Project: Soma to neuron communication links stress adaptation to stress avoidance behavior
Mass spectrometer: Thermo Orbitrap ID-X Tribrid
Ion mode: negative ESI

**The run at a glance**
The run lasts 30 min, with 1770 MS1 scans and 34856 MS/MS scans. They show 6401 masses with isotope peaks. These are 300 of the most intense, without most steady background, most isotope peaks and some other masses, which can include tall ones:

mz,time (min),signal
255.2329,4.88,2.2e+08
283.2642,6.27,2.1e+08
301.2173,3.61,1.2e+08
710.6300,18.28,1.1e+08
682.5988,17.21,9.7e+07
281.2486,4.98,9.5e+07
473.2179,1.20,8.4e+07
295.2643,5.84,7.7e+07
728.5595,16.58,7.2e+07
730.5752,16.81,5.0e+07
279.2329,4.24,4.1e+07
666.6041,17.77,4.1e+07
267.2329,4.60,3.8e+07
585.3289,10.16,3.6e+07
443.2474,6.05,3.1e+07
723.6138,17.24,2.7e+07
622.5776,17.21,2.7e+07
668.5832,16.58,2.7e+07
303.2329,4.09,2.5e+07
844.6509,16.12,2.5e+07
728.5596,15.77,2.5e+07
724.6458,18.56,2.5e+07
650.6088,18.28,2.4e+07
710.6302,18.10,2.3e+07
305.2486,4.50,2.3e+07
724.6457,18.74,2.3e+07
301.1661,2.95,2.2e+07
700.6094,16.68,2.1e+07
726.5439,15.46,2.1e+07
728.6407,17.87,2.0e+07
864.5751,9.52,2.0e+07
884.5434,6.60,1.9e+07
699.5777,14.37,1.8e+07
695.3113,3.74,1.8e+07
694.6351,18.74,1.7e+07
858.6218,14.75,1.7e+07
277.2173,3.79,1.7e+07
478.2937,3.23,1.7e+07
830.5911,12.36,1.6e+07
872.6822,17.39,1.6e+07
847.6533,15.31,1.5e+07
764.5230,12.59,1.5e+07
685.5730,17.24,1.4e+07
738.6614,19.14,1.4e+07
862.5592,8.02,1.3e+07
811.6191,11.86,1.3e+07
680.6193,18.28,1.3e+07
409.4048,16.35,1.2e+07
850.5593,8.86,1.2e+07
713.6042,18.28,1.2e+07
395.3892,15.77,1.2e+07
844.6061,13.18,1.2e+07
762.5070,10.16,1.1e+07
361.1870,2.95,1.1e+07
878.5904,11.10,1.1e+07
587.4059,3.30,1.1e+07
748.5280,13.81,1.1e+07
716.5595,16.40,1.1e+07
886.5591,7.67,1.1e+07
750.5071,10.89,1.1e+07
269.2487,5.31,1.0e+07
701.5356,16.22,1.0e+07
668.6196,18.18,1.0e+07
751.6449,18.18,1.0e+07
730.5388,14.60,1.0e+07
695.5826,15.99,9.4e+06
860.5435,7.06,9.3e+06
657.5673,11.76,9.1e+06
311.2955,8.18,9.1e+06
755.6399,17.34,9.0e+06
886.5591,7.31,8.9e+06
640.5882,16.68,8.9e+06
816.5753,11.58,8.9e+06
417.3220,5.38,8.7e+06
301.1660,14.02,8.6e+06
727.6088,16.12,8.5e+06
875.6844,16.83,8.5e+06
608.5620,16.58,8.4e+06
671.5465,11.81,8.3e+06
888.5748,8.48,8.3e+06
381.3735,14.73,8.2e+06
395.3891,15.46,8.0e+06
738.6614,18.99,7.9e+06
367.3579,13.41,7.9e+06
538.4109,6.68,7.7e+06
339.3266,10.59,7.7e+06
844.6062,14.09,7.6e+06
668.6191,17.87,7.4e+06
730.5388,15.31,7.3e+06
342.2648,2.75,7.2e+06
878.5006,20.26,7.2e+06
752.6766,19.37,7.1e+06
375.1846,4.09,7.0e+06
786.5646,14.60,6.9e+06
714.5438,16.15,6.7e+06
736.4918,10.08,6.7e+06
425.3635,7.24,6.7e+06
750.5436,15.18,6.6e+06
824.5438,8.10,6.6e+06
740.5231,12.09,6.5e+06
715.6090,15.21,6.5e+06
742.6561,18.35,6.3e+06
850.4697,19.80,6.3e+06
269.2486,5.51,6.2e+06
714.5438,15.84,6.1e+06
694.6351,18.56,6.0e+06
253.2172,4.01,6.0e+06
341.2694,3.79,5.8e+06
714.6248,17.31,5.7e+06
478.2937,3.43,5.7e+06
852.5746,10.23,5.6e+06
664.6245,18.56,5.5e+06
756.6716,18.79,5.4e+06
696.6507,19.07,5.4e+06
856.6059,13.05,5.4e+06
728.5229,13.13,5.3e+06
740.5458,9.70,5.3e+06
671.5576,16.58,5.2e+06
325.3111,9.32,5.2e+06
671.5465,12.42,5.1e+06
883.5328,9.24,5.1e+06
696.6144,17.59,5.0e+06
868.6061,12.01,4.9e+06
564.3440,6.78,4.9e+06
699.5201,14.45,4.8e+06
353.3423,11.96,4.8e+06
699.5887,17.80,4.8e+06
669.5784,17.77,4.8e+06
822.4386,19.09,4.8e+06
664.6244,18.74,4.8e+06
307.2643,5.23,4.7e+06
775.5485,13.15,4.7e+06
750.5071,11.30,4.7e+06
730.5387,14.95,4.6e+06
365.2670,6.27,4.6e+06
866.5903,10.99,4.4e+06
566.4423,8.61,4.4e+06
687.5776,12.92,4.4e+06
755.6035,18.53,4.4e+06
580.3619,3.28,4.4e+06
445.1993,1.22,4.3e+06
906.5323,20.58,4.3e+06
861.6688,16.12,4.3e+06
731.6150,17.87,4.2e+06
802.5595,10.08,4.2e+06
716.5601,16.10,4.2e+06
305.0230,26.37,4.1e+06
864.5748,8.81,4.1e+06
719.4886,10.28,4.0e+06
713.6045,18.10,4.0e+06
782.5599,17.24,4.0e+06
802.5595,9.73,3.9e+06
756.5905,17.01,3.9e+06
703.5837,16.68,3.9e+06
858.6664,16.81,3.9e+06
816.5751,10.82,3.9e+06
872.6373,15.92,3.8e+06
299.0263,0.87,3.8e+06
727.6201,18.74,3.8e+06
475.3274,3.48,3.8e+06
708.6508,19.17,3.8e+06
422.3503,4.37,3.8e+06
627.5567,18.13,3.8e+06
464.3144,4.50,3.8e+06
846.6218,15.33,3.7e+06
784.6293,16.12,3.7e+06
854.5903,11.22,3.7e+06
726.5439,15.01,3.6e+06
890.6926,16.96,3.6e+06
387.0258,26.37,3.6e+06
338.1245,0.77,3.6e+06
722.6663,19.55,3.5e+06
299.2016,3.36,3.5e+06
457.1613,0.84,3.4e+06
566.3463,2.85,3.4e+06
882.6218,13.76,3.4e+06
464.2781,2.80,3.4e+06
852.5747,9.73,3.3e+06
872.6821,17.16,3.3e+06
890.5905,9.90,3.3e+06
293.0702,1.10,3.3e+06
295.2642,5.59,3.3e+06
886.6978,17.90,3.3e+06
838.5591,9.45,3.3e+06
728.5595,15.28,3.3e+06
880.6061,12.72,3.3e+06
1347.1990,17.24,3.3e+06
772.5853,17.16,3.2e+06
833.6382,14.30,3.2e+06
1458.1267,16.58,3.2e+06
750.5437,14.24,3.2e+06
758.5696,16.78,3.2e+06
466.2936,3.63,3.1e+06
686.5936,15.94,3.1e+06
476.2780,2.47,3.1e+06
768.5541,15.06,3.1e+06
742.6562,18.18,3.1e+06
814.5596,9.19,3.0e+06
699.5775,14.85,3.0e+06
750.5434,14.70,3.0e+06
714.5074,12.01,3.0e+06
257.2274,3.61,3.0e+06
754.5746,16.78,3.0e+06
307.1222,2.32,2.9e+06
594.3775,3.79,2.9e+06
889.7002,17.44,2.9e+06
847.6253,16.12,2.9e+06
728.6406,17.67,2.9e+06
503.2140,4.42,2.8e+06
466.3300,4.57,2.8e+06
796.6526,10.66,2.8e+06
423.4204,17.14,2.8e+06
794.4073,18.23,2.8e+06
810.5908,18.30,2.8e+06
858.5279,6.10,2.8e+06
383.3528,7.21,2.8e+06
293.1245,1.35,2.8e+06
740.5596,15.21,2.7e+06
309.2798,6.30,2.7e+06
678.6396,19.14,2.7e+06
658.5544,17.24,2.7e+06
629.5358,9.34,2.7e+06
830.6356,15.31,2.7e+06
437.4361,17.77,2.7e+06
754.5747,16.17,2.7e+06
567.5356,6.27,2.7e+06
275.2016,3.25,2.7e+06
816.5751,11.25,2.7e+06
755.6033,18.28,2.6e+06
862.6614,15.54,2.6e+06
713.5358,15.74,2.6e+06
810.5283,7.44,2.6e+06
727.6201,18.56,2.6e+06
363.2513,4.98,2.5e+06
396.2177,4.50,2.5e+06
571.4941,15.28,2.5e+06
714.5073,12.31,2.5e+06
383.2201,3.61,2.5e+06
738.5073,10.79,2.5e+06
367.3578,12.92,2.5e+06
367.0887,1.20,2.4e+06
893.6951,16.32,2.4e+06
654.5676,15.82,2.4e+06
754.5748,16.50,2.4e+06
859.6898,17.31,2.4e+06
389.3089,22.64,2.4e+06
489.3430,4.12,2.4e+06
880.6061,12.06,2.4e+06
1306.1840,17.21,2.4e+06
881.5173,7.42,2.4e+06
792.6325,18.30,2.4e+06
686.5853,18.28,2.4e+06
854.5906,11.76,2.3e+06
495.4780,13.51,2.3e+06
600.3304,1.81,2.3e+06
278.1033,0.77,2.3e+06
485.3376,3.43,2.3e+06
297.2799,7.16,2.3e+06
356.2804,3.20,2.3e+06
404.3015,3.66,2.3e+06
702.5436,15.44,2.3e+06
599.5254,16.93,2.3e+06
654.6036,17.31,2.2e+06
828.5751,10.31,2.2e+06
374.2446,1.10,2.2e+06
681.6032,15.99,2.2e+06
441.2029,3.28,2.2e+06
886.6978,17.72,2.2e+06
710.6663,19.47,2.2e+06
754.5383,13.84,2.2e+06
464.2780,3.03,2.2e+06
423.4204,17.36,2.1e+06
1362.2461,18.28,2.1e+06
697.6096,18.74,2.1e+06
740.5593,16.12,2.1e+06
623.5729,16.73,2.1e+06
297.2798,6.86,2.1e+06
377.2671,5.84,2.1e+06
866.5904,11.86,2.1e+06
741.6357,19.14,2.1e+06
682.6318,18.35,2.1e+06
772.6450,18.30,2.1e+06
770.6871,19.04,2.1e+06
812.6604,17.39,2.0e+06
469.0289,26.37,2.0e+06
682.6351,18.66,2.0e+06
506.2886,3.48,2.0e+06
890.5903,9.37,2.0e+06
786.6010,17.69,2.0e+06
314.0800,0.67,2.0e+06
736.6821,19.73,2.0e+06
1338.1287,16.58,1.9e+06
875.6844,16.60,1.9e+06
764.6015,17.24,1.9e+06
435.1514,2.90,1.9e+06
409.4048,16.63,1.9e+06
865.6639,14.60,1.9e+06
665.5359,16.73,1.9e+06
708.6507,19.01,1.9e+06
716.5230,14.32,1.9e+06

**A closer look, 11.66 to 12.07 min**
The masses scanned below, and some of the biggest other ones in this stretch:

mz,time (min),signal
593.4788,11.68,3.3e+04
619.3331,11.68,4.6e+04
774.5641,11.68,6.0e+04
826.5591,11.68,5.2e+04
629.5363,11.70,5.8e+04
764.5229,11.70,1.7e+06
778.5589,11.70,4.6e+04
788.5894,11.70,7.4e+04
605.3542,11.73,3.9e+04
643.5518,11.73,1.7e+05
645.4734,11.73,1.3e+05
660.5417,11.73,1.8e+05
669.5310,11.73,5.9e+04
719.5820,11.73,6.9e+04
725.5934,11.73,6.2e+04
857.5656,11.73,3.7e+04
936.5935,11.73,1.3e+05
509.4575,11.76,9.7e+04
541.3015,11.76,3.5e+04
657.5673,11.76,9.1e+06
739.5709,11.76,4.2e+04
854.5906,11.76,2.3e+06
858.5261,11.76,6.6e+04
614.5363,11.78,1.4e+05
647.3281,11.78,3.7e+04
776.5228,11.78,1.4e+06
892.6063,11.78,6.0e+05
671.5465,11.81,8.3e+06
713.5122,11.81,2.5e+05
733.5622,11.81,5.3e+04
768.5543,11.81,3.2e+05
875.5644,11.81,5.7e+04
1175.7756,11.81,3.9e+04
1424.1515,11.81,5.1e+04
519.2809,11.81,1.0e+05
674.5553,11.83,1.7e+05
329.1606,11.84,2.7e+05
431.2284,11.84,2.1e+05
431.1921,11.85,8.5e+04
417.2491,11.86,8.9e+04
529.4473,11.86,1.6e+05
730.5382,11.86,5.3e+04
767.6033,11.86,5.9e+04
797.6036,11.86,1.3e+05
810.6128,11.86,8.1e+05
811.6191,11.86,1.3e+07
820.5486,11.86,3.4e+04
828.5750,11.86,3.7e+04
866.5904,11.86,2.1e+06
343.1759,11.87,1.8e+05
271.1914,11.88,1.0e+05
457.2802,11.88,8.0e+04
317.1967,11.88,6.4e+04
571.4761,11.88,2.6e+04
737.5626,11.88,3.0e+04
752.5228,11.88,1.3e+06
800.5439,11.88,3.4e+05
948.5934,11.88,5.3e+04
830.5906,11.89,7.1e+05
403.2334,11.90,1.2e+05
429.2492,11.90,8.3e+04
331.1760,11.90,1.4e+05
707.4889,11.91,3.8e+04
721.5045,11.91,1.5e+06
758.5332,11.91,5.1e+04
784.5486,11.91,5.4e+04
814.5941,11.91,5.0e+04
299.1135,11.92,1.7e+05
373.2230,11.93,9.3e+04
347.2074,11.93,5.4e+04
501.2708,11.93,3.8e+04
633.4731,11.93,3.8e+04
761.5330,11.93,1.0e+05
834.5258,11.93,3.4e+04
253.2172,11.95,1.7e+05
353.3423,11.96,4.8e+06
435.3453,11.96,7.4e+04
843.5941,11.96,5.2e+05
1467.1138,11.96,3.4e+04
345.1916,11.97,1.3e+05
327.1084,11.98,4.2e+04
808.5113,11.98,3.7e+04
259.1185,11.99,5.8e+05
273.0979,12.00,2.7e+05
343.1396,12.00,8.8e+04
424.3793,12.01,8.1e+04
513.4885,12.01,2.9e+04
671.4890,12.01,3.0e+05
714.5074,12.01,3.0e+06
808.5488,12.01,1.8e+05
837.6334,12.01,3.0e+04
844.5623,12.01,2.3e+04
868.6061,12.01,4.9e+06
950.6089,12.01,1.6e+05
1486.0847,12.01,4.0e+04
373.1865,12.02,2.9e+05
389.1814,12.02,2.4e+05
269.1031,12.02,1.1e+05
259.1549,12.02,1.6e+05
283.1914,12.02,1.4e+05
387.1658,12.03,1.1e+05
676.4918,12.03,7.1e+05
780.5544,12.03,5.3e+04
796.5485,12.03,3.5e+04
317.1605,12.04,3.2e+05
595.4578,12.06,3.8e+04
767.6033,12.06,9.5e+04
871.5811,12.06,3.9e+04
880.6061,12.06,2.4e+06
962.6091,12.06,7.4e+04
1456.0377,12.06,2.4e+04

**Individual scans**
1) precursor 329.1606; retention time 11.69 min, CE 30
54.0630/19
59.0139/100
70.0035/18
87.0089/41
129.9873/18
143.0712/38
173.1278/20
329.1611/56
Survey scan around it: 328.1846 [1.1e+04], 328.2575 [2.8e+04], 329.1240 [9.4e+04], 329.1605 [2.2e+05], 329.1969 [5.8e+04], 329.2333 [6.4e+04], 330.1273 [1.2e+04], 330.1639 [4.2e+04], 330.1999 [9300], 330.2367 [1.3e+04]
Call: Ion formula probably C16H25O7-. A better scan would help confirm this. The spectrum may be mixed.
Peaks:
m/z 329.1611 C16H25O7- precursor
m/z 143.0712 C7H11O3-
m/z 87.0089 C3H3O3-
m/z 59.0139 C2H3O2-

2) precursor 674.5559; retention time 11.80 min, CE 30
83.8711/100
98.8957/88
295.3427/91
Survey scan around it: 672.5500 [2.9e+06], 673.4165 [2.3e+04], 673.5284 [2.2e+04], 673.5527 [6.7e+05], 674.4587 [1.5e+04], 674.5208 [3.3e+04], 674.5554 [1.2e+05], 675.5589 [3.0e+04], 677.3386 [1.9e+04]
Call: Ion formula probably C38H76NO8-. This ion alone may not settle the call. Much of the strong signal is not assigned to this ion.

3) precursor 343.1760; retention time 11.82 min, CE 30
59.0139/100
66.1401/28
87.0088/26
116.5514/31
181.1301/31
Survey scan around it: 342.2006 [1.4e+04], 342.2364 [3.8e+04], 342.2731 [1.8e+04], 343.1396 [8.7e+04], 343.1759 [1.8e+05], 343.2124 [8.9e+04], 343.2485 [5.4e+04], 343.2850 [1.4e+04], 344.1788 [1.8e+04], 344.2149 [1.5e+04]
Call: Ion formula probably C17H27O7-. The spectrum may be mixed.
Peaks:
m/z 87.0088 C3H3O3-
m/z 59.0139 C2H3O2-

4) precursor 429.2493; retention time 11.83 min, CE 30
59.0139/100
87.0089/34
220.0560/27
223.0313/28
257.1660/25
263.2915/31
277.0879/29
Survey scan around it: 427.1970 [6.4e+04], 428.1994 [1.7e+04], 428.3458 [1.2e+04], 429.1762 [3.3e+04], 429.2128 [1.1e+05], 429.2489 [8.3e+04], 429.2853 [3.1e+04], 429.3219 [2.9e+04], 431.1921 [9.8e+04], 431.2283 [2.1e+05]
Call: Ion formula probably C22H37O8-. A better scan would help confirm this. Much of the strong signal is not assigned to this ion. The spectrum may be mixed.

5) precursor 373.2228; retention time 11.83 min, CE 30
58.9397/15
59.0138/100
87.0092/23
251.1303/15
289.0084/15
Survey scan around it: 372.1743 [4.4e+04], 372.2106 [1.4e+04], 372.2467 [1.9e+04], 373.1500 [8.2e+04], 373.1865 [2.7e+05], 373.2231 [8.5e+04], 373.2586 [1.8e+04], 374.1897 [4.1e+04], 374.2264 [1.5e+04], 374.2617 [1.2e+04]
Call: Ion formula probably C19H33O7-. The spectrum may be mixed.
Peaks:
m/z 87.0092 C3H3O3-
m/z 59.0138 C2H3O2-

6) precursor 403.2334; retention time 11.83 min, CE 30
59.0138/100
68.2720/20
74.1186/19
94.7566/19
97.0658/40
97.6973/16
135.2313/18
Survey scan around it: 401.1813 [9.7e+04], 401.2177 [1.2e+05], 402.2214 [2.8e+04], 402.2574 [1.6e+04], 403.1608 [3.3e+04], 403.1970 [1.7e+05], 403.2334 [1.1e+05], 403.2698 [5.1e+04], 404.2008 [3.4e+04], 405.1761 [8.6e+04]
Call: Ion formula C20H35O8-; adduct and structure open. The spectrum may be mixed.
Peaks:
m/z 97.0658 C6H9O-
m/z 59.0138 C2H3O2-

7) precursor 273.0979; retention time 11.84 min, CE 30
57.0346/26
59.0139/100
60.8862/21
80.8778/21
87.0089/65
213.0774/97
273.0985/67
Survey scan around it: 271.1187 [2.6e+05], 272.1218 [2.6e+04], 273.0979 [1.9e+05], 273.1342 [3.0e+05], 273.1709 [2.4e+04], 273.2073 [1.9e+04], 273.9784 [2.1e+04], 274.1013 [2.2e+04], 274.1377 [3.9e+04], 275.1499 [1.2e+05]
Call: Ion formula C12H17O7-; adduct and structure open.
Peaks:
m/z 273.0985 C12H17O7- precursor
m/z 213.0774 C10H13O5- (loss of C2H4O2)
m/z 87.0089 C3H3O3-
m/z 59.0139 C2H3O2-
m/z 57.0346 C3H5O-

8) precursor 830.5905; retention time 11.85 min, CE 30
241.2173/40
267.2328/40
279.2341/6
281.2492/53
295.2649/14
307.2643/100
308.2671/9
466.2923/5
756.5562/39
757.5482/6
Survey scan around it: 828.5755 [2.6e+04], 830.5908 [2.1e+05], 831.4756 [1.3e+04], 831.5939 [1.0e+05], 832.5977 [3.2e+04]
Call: PC 35:2, C43H82NO8P, [M+CH3COO]-; phosphatidylcholine by its class-specific fragments. Sum composition; the individual chains are not resolved.
Peaks:
m/z 756.5562 C42H79NO8P- (loss of C3H6O2)
m/z 307.2643 C20H35O2-
m/z 295.2649 C19H35O2-
m/z 281.2492 C18H33O2-
m/z 267.2328 C17H31O2-
m/z 241.2173 C15H29O2-

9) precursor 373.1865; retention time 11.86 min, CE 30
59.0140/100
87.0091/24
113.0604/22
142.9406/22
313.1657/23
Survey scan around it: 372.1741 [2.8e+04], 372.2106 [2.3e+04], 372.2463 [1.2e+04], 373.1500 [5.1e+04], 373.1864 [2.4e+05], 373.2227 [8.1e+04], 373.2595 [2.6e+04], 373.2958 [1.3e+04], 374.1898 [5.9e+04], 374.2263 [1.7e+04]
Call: Ion formula C18H29O8-; adduct and structure open.
Peaks:
m/z 313.1657 C16H25O6- (loss of C2H4O2)
m/z 113.0604 C6H9O2-
m/z 87.0091 C3H3O3-
m/z 59.0140 C2H3O2-

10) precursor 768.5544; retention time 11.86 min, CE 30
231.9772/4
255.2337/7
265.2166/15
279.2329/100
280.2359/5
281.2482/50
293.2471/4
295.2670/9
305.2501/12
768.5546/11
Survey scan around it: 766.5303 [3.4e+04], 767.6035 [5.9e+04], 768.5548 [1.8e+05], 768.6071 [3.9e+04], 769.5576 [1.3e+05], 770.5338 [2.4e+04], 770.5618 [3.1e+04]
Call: C43H79NO8P-; most likely C43H80NO8P as [M-H]-. No structure assigned. Likely class: Glycerophospholipids.
Peaks:
m/z 768.5546 C43H79NO8P- precursor
m/z 281.2482 C18H33O2-
m/z 279.2329 C18H31O2-
m/z 265.2166 C17H29O2-
m/z 255.2337 C16H31O2-
Possible structures for C43H80NO8P [M-H]- (probability):
PE-NMe2(18:2(9Z,12Z)/18:1(9Z)), CCCCCC=CCC=CCCCCCCCC(=O)OCC(COP(=O)(O)OCCN(C)C)OC(=O)CCCCCCCC=CCCCCCCCC, p=14%
PE-NMe2(18:1(9Z)/18:2(9Z,12Z)), CCCCCC=CCC=CCCCCCCCC(=O)OC(COC(=O)CCCCCCCC=CCCCCCCCC)COP(=O)(O)OCCN(C)C, p=3%
not listed, p=83%

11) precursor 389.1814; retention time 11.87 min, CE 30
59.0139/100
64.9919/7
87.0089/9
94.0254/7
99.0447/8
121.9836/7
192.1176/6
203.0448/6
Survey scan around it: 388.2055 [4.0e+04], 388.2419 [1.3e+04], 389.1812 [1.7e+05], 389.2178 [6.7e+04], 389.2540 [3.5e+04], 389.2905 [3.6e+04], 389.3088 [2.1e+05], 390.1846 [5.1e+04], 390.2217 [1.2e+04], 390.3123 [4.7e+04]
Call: Ion formula C18H29O9-; adduct and structure open.
Peaks:
m/z 99.0447 C5H7O2-
m/z 87.0089 C3H3O3-
m/z 59.0139 C2H3O2-

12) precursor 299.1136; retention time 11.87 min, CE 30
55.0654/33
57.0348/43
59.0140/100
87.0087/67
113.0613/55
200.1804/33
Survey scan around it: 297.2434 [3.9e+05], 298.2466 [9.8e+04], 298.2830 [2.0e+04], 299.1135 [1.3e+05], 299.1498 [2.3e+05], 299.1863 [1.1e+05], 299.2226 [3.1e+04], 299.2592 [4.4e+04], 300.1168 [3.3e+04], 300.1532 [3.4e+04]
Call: Ion formula C14H19O7-; adduct and structure open. A better scan would help confirm this. The spectrum may be mixed.
Peaks:
m/z 113.0613 C6H9O2-
m/z 87.0087 C3H3O3-
m/z 59.0140 C2H3O2-
m/z 57.0348 C3H5O-

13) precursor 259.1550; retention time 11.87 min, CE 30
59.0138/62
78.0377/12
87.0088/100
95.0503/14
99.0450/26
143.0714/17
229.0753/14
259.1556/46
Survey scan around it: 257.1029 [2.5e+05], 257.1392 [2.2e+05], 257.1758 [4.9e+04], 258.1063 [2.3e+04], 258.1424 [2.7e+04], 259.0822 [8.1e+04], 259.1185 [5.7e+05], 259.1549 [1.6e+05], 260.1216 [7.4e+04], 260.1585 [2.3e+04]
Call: Ion formula C13H23O5-; adduct and structure open.
Peaks:
m/z 259.1556 C13H23O5- precursor
m/z 143.0714 C7H11O3-
m/z 99.0450 C5H7O2-
m/z 95.0503 C6H7O-
m/z 87.0088 C3H3O3-
m/z 59.0138 C2H3O2-

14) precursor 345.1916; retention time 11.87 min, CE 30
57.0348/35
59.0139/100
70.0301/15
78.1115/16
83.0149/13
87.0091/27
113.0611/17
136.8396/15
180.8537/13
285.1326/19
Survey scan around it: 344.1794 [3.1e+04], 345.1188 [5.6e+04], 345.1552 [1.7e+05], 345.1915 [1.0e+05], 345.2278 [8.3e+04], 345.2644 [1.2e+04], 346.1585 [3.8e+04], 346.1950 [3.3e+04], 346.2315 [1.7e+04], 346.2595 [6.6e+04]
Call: Ion formula C17H29O7-; adduct and structure open.
Peaks:
m/z 113.0611 C6H9O2-
m/z 87.0091 C3H3O3-
m/z 59.0139 C2H3O2-
m/z 57.0348 C3H5O-

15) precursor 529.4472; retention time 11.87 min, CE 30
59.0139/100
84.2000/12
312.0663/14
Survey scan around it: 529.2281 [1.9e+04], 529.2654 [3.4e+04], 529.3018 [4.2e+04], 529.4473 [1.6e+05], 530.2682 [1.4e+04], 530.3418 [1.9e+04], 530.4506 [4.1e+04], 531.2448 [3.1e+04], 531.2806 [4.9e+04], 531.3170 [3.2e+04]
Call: Ion formula probably C31H61O6-. A better scan would help confirm this.
Peaks:
m/z 59.0139 C2H3O2-

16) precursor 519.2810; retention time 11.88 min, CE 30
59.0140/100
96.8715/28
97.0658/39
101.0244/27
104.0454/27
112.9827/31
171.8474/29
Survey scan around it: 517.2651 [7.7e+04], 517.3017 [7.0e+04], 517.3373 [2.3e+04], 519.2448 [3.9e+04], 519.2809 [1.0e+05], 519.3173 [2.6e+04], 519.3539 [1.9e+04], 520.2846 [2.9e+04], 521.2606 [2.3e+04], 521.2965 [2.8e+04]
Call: Ion formula probably C25H43O11-. A better scan would help confirm this.
Peaks:
m/z 101.0244 C4H5O3-
m/z 97.0658 C6H9O-
m/z 59.0140 C2H3O2-

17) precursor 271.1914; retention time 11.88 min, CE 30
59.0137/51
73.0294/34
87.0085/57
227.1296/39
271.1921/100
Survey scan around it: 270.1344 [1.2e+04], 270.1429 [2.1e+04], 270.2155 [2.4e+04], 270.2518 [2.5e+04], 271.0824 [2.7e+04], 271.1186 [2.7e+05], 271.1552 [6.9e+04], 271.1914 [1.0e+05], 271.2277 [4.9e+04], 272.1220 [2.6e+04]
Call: Ion formula C15H27O4-; adduct and structure open.
Peaks:
m/z 271.1921 C15H27O4- precursor
m/z 227.1296 C12H19O4- (loss of C3H8)
m/z 87.0085 C3H3O3-
m/z 73.0294 C3H5O2-
m/z 59.0137 C2H3O2-

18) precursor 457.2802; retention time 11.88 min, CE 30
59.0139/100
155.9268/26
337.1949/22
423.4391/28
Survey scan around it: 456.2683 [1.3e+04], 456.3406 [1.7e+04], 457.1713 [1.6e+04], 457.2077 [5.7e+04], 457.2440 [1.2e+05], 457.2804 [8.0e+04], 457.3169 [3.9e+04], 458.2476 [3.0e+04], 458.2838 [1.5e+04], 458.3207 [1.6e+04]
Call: Ion formula probably C24H41O8-. The spectrum may be mixed.
Peaks:
m/z 59.0139 C2H3O2-

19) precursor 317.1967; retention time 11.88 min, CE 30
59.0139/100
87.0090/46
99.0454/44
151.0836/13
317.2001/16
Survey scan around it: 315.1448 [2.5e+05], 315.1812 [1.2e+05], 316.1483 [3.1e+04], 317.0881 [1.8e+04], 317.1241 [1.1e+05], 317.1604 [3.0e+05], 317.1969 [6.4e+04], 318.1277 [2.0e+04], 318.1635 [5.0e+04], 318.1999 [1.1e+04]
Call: Ion formula C16H29O6-; adduct and structure open.
Peaks:
m/z 317.2001 C16H29O6- precursor
m/z 99.0454 C5H7O2-
m/z 87.0090 C3H3O3-
m/z 59.0139 C2H3O2-

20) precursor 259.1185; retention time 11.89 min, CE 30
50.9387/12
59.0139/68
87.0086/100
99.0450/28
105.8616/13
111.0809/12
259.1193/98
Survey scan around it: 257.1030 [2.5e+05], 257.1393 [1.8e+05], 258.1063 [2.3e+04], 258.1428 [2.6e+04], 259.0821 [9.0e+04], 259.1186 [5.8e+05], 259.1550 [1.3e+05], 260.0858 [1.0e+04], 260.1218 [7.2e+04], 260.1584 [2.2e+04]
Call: Ion formula C12H19O6-; adduct and structure open.
Peaks:
m/z 259.1193 C12H19O6- precursor
m/z 111.0809 C7H11O-
m/z 99.0450 C5H7O2-
m/z 87.0086 C3H3O3-
m/z 59.0139 C2H3O2-

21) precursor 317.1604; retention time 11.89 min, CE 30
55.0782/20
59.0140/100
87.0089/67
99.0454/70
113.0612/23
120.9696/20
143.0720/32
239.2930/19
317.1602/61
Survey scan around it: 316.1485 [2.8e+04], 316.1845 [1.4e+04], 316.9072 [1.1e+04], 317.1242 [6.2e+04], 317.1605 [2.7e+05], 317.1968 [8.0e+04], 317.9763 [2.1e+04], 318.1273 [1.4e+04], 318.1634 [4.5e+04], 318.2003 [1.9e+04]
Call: Ion formula C15H25O7-; adduct and structure open.
Peaks:
m/z 317.1602 C15H25O7- precursor
m/z 143.0720 C7H11O3-
m/z 113.0612 C6H9O2-
m/z 99.0454 C5H7O2-
m/z 87.0089 C3H3O3-
m/z 59.0140 C2H3O2-

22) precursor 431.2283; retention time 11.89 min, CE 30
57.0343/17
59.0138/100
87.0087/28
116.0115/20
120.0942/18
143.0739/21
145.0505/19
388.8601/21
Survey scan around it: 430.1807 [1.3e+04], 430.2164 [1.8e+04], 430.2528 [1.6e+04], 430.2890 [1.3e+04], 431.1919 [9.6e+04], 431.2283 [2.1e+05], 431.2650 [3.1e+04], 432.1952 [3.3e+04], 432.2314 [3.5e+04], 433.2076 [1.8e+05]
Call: Ion formula probably C21H35O9-.
Peaks:
m/z 145.0505 C6H9O4-
m/z 120.0942 C9H12-•
m/z 87.0087 C3H3O3-
m/z 59.0138 C2H3O2-
m/z 57.0343 C3H5O-

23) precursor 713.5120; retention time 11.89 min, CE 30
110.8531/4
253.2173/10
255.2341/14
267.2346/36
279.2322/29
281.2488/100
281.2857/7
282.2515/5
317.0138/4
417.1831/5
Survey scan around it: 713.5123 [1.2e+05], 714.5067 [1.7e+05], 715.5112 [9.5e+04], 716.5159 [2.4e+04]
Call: C40H74O8P-; most likely C40H75O8P as [M-H]-. No structure assigned. Likely class: Glycerophospholipids.
Peaks:
m/z 281.2857 C19H37O-
m/z 281.2488 C18H33O2-
m/z 279.2322 C18H31O2-
m/z 253.2173 C16H29O2-
Possible structures for C40H75O8P [M-H]- (probability):
CCCCCCCCC=CCCCCCCCC(=O)OCC(COP(=O)(O)OC)OC(=O)CCCCCCCC=CCCCCCCCC, p=14%
CCCCCCCC=CCCCCCCCC(=O)OC(COC(=O)CCCCCCCC=CCCCCCCCC)COP(=O)(O)OCC (in silico), p=3%
not listed, p=83%

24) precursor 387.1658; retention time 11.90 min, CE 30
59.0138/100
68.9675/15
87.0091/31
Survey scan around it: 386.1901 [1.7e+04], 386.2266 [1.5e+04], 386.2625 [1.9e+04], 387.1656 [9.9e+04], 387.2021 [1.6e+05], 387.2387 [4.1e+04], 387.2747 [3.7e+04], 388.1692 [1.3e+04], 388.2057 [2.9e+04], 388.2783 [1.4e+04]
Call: Ion formula C18H27O9-; adduct and structure open.
Peaks:
m/z 87.0091 C3H3O3-
m/z 59.0138 C2H3O2-

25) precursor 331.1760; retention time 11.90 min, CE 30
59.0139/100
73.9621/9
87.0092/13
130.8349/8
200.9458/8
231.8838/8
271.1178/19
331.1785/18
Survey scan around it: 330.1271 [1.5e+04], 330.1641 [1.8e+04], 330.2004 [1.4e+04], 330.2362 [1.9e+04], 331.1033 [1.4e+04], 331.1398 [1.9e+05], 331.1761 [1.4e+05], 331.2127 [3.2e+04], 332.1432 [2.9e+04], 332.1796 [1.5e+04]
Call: Ion formula C16H27O7-; adduct and structure open.
Peaks:
m/z 331.1785 C16H27O7- precursor
m/z 271.1178 C13H19O6- (loss of C3H8O)
m/z 87.0092 C3H3O3-
m/z 59.0139 C2H3O2-

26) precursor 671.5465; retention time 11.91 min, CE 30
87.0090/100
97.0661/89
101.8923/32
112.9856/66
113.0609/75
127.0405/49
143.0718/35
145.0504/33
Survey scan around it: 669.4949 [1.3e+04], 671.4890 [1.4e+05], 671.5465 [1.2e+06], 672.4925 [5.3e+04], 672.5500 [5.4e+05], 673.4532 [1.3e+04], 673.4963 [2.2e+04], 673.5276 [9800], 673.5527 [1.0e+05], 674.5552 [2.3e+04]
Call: Formula only (level 4): ion C39H75O8-; adduct uncertain.
Peaks:
m/z 145.0504 C6H9O4-
m/z 143.0718 C7H11O3-
m/z 127.0405 C6H7O3-
m/z 113.0609 C6H9O2-
m/z 97.0661 C6H9O-
m/z 87.0090 C3H3O3-

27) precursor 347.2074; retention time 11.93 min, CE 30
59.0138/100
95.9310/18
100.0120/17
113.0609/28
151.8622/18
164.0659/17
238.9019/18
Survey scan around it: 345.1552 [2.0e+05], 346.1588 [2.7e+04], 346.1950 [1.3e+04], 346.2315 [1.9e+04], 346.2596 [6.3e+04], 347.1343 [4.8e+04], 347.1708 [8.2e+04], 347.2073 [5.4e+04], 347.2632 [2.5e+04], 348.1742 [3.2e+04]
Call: Ion formula probably C17H31O7-. This ion alone may not settle the call. The spectrum may be mixed.
Peaks:
m/z 113.0609 C6H9O2-
m/z 59.0138 C2H3O2-

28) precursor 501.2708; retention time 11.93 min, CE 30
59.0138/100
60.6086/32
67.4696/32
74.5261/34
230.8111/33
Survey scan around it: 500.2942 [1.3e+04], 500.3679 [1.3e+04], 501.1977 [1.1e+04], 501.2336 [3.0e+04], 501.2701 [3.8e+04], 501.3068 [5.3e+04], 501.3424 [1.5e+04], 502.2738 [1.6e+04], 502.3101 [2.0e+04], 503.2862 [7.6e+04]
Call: Ion formula probably C25H41O10-. This ion alone may not settle the call. Much of the strong signal is not assigned to this ion. The spectrum may be mixed.

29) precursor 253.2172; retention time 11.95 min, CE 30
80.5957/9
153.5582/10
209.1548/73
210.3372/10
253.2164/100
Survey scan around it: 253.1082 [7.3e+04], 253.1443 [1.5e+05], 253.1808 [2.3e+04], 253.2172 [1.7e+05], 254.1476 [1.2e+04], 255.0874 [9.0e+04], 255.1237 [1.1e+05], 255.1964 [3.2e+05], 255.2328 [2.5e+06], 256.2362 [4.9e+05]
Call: C16H29O2-; most likely C16H30O2 as [M-H]-. No structure assigned. A better scan would help confirm this. The spectrum may be mixed.
Peaks:
m/z 253.2164 C16H29O2- precursor
m/z 209.1548 C13H21O2- (loss of C3H8)

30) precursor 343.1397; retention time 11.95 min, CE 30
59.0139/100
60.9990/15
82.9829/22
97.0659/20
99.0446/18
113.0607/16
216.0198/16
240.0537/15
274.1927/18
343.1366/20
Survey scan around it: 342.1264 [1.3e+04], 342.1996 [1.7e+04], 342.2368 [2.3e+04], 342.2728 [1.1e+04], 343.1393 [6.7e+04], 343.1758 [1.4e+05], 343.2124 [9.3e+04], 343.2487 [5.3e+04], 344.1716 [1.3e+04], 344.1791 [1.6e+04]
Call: Ion formula C16H23O8-; adduct and structure open. A better scan would help confirm this. The spectrum may be mixed.
Peaks:
m/z 343.1366 C16H23O8- precursor
m/z 113.0607 C6H9O2-
m/z 99.0446 C5H7O2-
m/z 97.0659 C6H9O-
m/z 59.0139 C2H3O2-

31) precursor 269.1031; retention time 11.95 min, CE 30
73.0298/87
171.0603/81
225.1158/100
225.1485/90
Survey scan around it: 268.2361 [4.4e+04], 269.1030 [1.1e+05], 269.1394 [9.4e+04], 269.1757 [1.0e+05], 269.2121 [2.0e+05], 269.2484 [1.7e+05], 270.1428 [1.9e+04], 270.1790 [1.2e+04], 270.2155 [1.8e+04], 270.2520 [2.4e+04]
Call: Ion formula probably C13H17O6-. A better scan would help confirm this. The spectrum may be mixed.

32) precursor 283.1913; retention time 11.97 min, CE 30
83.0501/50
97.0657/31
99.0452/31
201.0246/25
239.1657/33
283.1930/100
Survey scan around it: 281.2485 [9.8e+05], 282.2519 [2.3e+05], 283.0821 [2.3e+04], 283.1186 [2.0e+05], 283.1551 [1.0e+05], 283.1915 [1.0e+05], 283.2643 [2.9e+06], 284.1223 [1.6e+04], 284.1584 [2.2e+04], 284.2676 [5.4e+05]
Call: Ion formula C16H27O4-; adduct and structure open.
Peaks:
m/z 283.1930 C16H27O4- precursor
m/z 239.1657 C14H23O3- (loss of C2H4O)
m/z 99.0452 C5H7O2-
m/z 97.0657 C6H9O-
m/z 83.0501 C5H7O-

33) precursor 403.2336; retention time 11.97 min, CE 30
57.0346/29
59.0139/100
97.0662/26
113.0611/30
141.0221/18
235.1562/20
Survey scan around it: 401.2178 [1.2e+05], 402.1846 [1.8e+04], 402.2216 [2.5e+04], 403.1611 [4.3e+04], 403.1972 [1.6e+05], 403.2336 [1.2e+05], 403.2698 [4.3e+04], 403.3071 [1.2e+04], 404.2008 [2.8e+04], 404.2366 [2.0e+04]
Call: Ion formula C20H35O8-; adduct and structure open.
Peaks:
m/z 113.0611 C6H9O2-
m/z 97.0662 C6H9O-
m/z 59.0139 C2H3O2-
m/z 57.0346 C3H5O-

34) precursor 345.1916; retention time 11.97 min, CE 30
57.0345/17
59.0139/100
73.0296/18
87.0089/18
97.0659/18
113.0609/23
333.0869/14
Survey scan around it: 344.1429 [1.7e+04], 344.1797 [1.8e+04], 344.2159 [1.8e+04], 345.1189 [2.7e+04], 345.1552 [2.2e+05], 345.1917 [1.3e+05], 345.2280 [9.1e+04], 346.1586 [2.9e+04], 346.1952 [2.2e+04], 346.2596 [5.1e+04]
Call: Ion formula C17H29O7-; adduct and structure open.
Peaks:
m/z 113.0609 C6H9O2-
m/z 97.0659 C6H9O-
m/z 87.0089 C3H3O3-
m/z 73.0296 C3H5O2-
m/z 59.0139 C2H3O2-
m/z 57.0345 C3H5O-

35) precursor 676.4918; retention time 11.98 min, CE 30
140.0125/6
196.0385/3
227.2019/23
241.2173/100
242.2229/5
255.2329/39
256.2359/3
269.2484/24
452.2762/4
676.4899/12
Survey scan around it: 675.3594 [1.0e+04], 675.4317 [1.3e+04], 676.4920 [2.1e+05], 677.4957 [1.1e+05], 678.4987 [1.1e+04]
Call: phosphatidylethanolamine; PE 31:0; C36H72NO8P; [M-H]-. Only the total of carbons and double bonds is known.
Peaks:
m/z 676.4899 C36H71NO8P- precursor
m/z 269.2484 C17H33O2-
m/z 255.2329 C16H31O2-
m/z 241.2173 C15H29O2-
m/z 227.2019 C14H27O2-
m/z 140.0125 C2H7NO4P-

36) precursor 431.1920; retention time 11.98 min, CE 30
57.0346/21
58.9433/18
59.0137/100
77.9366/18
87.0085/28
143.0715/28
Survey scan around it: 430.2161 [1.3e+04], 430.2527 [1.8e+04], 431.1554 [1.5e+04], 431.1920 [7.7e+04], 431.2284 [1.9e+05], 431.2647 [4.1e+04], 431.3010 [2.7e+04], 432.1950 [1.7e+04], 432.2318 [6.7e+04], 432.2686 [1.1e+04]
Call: Ion formula C20H31O10-; adduct and structure open.
Peaks:
m/z 143.0715 C7H11O3-
m/z 87.0085 C3H3O3-
m/z 59.0137 C2H3O2-
m/z 57.0346 C3H5O-

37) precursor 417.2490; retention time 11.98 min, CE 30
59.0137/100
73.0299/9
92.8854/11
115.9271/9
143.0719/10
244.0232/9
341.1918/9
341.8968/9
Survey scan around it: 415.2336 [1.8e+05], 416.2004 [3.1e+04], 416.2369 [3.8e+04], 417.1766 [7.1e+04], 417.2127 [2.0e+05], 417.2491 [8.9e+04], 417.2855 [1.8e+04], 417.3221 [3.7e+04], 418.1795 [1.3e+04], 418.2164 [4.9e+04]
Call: Ion formula C21H37O8-; adduct and structure open.
Peaks:
m/z 143.0719 C7H11O3-
m/z 73.0299 C3H5O2-
m/z 59.0137 C2H3O2-

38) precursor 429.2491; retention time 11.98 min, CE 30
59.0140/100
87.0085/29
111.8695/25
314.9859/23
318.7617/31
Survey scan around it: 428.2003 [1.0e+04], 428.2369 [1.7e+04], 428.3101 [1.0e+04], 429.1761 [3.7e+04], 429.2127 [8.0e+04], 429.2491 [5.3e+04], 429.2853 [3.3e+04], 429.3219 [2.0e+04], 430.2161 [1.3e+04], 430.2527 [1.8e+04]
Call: Ion formula C22H37O8-; adduct and structure open.
Peaks:
m/z 87.0085 C3H3O3-
m/z 59.0140 C2H3O2-

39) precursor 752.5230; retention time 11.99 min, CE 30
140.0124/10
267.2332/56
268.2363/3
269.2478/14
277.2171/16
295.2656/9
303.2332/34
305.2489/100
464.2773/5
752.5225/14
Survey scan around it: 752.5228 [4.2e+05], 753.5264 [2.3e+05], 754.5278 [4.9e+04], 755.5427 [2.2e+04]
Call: [M-H]- of PE 17:1_20:3, C42H76NO8P (rule-based lipid annotation).
Peaks:
m/z 752.5225 C42H75NO8P- precursor
m/z 464.2773 C22H43NO7P-
m/z 305.2489 C20H33O2-
m/z 303.2332 C20H31O2-
m/z 277.2171 C18H29O2-
m/z 269.2478 C17H33O2-
m/z 267.2332 C17H31O2-
m/z 140.0124 C2H7NO4P-

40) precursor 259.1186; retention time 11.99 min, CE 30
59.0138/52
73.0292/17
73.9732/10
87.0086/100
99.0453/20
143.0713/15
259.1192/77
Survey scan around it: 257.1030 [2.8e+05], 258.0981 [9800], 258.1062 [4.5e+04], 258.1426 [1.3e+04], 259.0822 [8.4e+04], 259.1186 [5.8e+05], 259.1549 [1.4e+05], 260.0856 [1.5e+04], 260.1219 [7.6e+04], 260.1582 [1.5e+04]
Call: Ion formula C12H19O6-; adduct and structure open.
Peaks:
m/z 259.1192 C12H19O6- precursor
m/z 143.0713 C7H11O3-
m/z 99.0453 C5H7O2-
m/z 87.0086 C3H3O3-
m/z 73.0292 C3H5O2-
m/z 59.0138 C2H3O2-

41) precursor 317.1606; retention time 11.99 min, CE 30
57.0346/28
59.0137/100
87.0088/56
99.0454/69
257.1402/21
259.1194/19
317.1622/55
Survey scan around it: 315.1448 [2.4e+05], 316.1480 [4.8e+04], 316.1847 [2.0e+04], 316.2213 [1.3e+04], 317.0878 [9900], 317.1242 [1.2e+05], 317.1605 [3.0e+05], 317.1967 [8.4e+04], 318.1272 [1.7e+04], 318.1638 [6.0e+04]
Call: Ion formula C15H25O7-; adduct and structure open.
Peaks:
m/z 317.1622 C15H25O7- precursor
m/z 259.1194 C12H19O6- (loss of C3H6O)
m/z 257.1402 C13H21O5- (loss of C2H4O2)
m/z 99.0454 C5H7O2-
m/z 87.0088 C3H3O3-
m/z 59.0137 C2H3O2-
m/z 57.0346 C3H5O-

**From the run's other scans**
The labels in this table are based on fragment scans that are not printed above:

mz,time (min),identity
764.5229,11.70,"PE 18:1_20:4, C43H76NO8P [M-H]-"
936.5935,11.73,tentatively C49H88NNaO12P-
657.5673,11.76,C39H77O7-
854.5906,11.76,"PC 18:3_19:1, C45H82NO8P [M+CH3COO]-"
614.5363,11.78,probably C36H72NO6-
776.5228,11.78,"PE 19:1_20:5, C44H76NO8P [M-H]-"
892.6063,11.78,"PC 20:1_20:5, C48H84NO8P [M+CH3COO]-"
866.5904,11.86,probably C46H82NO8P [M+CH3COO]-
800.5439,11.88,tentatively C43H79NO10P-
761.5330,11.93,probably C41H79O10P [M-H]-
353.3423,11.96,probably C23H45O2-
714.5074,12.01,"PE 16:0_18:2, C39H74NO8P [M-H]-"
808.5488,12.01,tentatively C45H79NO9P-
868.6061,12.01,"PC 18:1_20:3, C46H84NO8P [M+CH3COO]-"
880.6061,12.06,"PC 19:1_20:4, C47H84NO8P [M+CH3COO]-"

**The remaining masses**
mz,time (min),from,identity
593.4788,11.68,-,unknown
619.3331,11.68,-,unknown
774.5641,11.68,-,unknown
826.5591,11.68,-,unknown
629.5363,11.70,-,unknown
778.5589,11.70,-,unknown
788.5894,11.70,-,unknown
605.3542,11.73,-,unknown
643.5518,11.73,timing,probably [M+HCOO]- of the molecule that gives 657.5673 (C37H74O5)
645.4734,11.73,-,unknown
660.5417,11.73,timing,probably [M+NO3]- of the molecule that gives 657.5673 (C37H74O5)
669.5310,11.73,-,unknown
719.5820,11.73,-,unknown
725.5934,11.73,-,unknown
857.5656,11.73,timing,probably [M+NO3]- of the molecule that gives 854.5906 (PC 18:3_19:1)
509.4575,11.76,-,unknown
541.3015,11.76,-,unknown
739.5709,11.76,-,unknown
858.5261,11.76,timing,probably [M-H+CH3COONa]- of the molecule that gives 776.5228 (PE 19:1_20:5)
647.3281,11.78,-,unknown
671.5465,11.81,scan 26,C39H75O8-
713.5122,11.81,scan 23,probably C40H75O8P [M-H]-
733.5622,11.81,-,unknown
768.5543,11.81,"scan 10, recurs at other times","probably C43H80NO8P [M-H]- (perhaps background, or a peak's tail)"
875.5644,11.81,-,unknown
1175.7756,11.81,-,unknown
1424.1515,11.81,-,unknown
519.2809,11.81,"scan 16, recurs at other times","tentatively C25H43O11- (perhaps background, or a peak's tail)"
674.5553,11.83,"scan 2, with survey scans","probably an isotope peak of 671.5465, and not the ion that its scan alone suggests"
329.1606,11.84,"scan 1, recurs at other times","tentatively C16H25O7- (the spectrum may be mixed) (perhaps background, or a peak's tail)"
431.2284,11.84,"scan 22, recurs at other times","tentatively C21H35O9- (perhaps background, or a peak's tail)"
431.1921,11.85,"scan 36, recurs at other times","C20H31O10- (perhaps background, or a peak's tail)"
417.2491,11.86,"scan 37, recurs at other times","C21H37O8- (perhaps background, or a peak's tail)"
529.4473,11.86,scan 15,tentatively C31H61O6-
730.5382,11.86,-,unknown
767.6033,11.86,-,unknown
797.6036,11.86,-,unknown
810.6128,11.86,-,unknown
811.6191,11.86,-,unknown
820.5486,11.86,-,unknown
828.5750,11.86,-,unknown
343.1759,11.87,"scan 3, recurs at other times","tentatively C17H27O7- (the spectrum may be mixed) (perhaps background, or a peak's tail)"
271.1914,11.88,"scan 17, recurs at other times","C15H27O4- (perhaps background, or a peak's tail)"
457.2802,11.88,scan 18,tentatively C24H41O8- (the spectrum may be mixed)
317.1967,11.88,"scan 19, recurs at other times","C16H29O6- (perhaps background, or a peak's tail)"
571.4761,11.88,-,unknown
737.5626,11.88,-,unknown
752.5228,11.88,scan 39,"PE 17:1_20:3, C42H76NO8P [M-H]-"
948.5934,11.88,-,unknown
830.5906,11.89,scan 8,"PC 35:2, C43H82NO8P [M+CH3COO]-"
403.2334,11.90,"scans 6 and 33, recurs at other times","C20H35O8- (the spectrum may be mixed) (perhaps background, or a peak's tail)"
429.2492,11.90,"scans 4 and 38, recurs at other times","tentatively C22H37O8- (the spectrum may be mixed) (perhaps background, or a peak's tail)"
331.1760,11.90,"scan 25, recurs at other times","C16H27O7- (perhaps background, or a peak's tail)"
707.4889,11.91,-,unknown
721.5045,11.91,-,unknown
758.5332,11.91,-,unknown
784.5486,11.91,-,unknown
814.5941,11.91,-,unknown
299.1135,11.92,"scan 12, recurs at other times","probably C14H19O7- (the spectrum may be mixed) (perhaps background, or a peak's tail)"
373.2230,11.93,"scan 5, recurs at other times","tentatively C19H33O7- (the spectrum may be mixed) (perhaps background, or a peak's tail)"
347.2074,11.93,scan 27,tentatively C17H31O7- (the spectrum may be mixed)
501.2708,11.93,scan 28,tentatively C25H41O10- (the spectrum may be mixed)
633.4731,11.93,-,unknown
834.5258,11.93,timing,probably [M-H+CH3COONa]- of the molecule that gives 752.5228 (PE 17:1_20:3)
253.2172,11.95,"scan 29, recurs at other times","probably C16H30O2 [M-H]- (the spectrum may be mixed) (perhaps background, or a peak's tail)"
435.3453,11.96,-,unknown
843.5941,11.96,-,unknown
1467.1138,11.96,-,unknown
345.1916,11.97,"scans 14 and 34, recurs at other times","C17H29O7- (perhaps background, or a peak's tail)"
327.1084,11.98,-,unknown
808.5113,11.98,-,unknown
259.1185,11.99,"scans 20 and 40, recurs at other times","C12H19O6- (perhaps background, or a peak's tail)"
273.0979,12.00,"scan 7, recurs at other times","C12H17O7- (perhaps background, or a peak's tail)"
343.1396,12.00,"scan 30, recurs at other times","probably C16H23O8- (the spectrum may be mixed) (perhaps background, or a peak's tail)"
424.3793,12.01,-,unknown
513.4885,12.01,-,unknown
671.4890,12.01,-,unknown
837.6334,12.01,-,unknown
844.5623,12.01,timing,probably [M+Cl]- of the molecule that gives 868.6061 (PC 18:1_20:3)
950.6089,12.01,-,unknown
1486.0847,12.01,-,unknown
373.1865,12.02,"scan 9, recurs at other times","C18H29O8- (perhaps background, or a peak's tail)"
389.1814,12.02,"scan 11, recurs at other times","C18H29O9- (perhaps background, or a peak's tail)"
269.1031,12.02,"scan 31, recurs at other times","tentatively C13H17O6- (the spectrum may be mixed) (perhaps background, or a peak's tail)"
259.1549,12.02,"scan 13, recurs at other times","C13H23O5- (perhaps background, or a peak's tail)"
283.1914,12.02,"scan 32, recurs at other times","C16H27O4- (perhaps background, or a peak's tail)"
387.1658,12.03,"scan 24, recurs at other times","C18H27O9- (perhaps background, or a peak's tail)"
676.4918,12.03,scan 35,"PE 31:0, C36H72NO8P [M-H]-"
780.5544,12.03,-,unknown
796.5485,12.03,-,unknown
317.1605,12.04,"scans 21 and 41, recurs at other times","C15H25O7- (perhaps background, or a peak's tail)"
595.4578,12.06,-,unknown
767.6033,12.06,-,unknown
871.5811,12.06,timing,probably [M+NO3]- of the molecule that gives 868.6061 (PC 18:1_20:3)
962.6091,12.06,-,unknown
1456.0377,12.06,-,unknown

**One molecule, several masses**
- At 11.76 min, 2 masses probably come from one molecule, PC 18:3_19:1 (C45H82NO8P): 854.5906 [M+CH3COO]- and 857.5656 [M+NO3]-.
- At 11.76 min, 3 masses probably come from one molecule, C37H74O5: 657.5673 [M+CH3COO]-, 643.5518 [M+HCOO]- and 660.5417 [M+NO3]-.
- At 11.78 min, 2 masses probably come from one molecule, PE 19:1_20:5 (C44H76NO8P): 776.5228 [M-H]- and 858.5261 [M-H+CH3COONa]-.
- At 11.88 min, 2 masses probably come from one molecule, PE 17:1_20:3 (C42H76NO8P): 752.5228 [M-H]- and 834.5258 [M-H+CH3COONa]-.
- At 12.01 min, 3 masses probably come from one molecule, PC 18:1_20:3 (C46H84NO8P): 868.6061 [M+CH3COO]-, 844.5623 [M+Cl]- and 871.5811 [M+NO3]-.